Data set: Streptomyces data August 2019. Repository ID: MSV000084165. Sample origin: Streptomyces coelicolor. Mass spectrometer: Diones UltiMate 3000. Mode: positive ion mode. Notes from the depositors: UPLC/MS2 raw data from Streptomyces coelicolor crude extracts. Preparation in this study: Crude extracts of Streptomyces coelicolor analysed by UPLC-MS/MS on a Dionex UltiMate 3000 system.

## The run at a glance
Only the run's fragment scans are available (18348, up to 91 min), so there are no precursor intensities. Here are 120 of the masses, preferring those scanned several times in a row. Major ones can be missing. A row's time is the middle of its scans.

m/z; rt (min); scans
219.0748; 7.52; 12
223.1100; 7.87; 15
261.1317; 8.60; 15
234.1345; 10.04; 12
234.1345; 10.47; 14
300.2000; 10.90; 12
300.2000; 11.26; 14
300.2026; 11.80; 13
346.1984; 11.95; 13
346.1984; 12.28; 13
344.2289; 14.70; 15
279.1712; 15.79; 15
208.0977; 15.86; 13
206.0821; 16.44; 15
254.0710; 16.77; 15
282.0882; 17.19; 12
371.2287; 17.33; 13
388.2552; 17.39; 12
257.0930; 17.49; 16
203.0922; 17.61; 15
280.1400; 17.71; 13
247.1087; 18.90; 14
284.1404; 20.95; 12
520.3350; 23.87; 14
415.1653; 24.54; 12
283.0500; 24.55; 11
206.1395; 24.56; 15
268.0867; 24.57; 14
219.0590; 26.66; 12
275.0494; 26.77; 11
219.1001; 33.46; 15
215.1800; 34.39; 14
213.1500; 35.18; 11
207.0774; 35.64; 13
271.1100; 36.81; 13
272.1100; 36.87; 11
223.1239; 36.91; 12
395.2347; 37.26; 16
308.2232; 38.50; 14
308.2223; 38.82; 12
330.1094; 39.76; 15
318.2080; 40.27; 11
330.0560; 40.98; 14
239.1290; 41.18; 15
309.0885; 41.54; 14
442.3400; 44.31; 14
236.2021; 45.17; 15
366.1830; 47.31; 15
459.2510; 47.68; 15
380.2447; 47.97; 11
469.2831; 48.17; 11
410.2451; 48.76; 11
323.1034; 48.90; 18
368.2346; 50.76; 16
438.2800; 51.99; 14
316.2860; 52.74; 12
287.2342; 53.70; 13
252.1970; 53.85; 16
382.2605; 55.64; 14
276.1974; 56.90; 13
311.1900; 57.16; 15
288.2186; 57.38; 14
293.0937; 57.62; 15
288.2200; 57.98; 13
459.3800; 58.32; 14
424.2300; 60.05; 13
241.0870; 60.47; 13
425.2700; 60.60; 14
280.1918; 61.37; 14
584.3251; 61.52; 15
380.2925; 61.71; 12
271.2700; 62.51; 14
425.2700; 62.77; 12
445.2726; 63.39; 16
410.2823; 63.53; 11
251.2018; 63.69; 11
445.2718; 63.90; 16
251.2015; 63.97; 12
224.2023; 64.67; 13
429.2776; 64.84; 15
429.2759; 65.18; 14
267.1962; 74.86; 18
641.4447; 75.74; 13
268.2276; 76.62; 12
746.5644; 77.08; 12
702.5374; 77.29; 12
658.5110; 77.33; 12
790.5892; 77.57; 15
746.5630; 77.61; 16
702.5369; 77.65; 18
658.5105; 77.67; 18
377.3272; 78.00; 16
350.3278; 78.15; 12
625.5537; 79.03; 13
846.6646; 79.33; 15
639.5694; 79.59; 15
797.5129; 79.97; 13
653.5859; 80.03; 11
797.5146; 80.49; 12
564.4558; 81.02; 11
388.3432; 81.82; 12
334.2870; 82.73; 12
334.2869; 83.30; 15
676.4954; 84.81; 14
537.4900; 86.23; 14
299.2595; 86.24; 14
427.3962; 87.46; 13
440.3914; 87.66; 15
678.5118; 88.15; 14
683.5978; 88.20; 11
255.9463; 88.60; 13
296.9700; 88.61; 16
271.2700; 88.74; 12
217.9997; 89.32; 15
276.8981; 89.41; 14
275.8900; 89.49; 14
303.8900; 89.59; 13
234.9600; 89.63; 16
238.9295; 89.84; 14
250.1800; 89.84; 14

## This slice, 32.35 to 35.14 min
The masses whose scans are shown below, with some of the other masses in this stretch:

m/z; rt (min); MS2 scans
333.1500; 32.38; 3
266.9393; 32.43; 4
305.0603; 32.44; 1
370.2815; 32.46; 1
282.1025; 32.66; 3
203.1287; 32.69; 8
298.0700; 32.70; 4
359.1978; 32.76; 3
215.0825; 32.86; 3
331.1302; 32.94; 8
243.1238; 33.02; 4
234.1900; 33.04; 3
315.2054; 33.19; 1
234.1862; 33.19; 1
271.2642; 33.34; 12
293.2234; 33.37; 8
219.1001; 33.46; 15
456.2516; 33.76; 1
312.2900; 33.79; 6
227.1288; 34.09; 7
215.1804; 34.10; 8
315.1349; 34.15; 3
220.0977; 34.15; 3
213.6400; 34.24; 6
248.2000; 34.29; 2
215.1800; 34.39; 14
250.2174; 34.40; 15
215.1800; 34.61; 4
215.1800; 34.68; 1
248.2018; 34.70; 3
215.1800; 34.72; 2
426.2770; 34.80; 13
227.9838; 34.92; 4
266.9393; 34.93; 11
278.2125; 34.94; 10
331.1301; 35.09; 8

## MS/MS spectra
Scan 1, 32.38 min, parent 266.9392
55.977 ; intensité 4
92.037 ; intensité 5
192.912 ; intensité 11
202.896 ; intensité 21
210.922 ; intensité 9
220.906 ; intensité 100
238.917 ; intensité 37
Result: Likely inorganic or metal-containing ion. (p = 0.80)

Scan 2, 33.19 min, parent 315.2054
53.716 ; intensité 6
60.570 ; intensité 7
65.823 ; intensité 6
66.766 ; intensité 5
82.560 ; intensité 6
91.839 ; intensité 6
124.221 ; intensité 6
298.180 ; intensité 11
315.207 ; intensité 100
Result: Composition C17H28N2NaO2+; not identified further. Another ion of the same compound would help confirm this.

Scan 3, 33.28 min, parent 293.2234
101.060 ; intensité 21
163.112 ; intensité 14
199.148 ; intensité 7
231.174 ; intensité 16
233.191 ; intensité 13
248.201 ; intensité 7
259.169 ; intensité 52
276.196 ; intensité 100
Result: Ion formula probably C17H29N2O2+. Another ion of the same compound would help confirm this.

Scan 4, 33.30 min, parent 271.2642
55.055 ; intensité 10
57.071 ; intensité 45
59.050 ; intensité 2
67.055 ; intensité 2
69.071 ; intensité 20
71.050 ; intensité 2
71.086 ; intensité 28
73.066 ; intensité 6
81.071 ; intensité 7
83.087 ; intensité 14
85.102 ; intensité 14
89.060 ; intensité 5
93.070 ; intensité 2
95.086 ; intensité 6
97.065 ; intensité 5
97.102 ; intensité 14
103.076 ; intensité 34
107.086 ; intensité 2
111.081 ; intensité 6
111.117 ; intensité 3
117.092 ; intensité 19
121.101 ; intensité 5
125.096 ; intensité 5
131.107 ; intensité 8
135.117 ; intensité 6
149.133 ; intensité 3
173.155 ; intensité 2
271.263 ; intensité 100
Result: Fragments with one fitting formula: 117.092 C6H13O2+, 111.117 C8H15+, 103.076 C5H11O2+, 97.102 C7H13+, 89.060 C4H9O2+, 85.102 C6H13+, 83.087 C6H11+, 73.066 C4H9O+, 71.086 C5H11+, 69.071 C5H9+. No formula scored well. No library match.

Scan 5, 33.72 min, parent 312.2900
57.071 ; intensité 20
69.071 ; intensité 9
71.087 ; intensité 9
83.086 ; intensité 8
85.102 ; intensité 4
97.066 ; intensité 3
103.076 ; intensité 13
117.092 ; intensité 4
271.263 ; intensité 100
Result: Ion formula probably C19H38NO2+.

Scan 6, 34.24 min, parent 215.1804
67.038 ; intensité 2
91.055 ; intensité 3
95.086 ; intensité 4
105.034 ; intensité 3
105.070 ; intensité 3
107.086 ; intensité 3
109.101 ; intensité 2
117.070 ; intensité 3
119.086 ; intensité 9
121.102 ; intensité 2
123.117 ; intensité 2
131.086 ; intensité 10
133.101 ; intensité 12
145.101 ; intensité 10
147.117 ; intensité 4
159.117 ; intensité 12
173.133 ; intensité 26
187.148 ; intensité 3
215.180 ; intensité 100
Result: Composition C16H23+; not identified further. (p = 1.00).
Peak assignments: 215.180: C16H23+ precursor | 187.148: C14H19+ | 173.133: C13H17+ | 159.117: C12H15+ | 147.117: C11H15+ | 145.101: C11H13+ | 133.101: C10H13+ | 131.086: C10H11+ | 123.117: C9H15+ | 121.102: C9H13+ | 119.086: C9H11+ | 117.070: C9H9+ | 109.101: C8H13+ | 107.086: C8H11+ | 105.070: C8H9+ | 95.086: C7H11+ | 91.055: C7H7+

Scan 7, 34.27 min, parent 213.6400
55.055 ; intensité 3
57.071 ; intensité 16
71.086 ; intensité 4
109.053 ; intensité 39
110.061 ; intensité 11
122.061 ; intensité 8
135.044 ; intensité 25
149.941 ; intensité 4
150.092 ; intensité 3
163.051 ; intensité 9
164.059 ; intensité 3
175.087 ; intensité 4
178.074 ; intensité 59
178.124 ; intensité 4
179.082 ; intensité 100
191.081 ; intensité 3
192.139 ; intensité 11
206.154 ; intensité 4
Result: No formula scored well. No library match.

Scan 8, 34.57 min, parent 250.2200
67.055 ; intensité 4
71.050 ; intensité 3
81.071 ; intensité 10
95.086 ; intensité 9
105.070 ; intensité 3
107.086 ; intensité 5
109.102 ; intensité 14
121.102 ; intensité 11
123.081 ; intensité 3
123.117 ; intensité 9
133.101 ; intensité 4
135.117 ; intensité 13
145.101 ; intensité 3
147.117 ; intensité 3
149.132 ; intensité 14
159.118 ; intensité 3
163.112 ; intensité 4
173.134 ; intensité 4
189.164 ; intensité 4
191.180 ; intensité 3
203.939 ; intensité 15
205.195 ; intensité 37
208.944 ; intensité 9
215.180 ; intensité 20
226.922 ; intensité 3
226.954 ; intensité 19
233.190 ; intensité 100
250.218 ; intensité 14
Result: No formula scored well. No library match.

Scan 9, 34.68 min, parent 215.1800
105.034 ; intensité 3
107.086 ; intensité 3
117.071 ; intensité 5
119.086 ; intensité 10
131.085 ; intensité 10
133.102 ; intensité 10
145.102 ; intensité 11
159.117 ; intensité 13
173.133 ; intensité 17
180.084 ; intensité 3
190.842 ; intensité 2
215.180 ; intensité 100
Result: Composition C16H23+; not identified further. (p = 1.00).
Peak assignments: 215.180: C16H23+ precursor | 173.133: C13H17+ | 159.117: C12H15+ | 145.102: C11H13+ | 133.102: C10H13+ | 131.085: C10H11+ | 119.086: C9H11+ | 117.071: C9H9+ | 107.086: C8H11+

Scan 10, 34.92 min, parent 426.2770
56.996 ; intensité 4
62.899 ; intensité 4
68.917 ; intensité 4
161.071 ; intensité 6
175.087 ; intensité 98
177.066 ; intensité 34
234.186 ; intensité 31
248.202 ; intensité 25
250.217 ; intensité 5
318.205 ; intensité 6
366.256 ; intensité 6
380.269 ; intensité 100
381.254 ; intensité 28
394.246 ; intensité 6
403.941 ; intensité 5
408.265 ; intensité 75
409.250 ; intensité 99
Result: Composition C25H36N3O3+; not identified further. (p = 1.00).
Peak assignments: 409.250: C25H33N2O3+ | 366.256: C23H32N3O+ | 250.217: C16H28NO+ | 248.202: C16H26NO+ | 234.186: C15H24NO+ | 175.087: C10H11N2O+ | 161.071: C9H9N2O+

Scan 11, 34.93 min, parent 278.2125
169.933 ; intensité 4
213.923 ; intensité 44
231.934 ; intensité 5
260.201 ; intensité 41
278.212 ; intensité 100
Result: Ion formula probably C17H28NO2+.

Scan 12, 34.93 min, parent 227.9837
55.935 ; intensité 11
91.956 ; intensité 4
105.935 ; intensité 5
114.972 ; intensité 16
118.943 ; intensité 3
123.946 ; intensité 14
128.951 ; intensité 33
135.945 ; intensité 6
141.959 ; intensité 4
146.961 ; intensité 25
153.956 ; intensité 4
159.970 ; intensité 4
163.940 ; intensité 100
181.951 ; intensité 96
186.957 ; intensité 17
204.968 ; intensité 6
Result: Likely inorganic or metal-containing ion. (p = 0.80)

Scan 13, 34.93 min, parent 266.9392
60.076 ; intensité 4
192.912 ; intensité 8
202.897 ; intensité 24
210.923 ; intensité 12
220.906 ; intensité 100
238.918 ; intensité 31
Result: Likely inorganic or metal-containing ion. (p = 0.80)

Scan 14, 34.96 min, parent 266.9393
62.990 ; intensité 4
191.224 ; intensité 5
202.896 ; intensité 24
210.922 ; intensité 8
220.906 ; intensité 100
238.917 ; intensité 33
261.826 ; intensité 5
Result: Likely inorganic or metal-containing ion. (p = 0.80)

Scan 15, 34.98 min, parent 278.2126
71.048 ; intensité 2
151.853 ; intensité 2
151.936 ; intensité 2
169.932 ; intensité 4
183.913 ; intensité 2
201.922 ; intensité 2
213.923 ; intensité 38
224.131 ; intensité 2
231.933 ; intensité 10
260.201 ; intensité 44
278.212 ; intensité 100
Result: Ion formula probably C17H28NO2+.

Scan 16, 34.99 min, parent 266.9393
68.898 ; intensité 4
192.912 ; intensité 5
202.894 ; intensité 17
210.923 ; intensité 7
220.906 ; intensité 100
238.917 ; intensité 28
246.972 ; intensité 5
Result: Likely inorganic or metal-containing ion. (p = 0.80)

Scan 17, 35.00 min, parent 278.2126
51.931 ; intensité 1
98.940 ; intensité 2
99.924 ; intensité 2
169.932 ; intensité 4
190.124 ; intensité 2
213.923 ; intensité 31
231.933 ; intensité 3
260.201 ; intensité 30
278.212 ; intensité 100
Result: Ion formula probably C17H28NO2+.

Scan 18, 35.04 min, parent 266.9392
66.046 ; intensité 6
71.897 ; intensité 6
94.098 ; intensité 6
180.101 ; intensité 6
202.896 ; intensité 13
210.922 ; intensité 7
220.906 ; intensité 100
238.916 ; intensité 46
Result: Likely inorganic or metal-containing ion. (p = 0.80)

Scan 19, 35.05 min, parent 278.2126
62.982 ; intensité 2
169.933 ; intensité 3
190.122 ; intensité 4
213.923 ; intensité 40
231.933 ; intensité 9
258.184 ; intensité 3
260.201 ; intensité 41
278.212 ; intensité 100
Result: Ion formula probably C17H28NO2+.

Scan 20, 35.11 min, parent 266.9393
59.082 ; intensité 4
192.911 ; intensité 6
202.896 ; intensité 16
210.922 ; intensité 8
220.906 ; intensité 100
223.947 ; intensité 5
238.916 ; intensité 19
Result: Likely inorganic or metal-containing ion. (p = 0.80)

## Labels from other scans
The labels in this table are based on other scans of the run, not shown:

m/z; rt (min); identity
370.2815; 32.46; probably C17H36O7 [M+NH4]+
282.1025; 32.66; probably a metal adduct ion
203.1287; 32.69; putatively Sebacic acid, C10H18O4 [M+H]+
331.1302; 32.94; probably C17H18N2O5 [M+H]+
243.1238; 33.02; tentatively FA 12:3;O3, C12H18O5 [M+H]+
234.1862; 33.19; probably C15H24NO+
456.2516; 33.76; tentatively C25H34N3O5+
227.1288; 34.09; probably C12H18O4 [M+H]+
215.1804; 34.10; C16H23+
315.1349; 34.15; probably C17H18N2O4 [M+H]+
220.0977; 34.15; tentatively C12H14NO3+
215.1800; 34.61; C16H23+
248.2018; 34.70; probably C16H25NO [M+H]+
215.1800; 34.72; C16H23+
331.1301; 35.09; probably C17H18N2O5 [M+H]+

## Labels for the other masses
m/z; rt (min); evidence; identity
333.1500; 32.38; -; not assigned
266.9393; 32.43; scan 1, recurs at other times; probably an inorganic or metal-containing ion (perhaps background, or a peak's tail)
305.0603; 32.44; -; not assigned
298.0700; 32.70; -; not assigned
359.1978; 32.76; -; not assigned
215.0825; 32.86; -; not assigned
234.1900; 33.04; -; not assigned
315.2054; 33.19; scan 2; probably C17H28N2NaO2+
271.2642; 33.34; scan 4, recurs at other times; not assigned (perhaps background, or a peak's tail)
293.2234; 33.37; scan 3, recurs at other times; tentatively C17H29N2O2+ (perhaps background, or a peak's tail)
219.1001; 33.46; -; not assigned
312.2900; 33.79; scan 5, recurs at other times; tentatively C19H38NO2+ (perhaps background, or a peak's tail)
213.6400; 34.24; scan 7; not assigned
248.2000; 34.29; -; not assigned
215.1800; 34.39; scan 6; C16H23+
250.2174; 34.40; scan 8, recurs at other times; not assigned (perhaps background, or a peak's tail)
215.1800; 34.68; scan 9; C16H23+
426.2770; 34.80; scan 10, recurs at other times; C25H36N3O3+ (perhaps background, or a peak's tail)
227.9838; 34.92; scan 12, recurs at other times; probably an inorganic or metal-containing ion (perhaps background, or a peak's tail)
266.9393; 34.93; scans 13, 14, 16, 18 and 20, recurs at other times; probably an inorganic or metal-containing ion (perhaps background, or a peak's tail)
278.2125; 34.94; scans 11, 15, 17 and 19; tentatively C17H28NO2+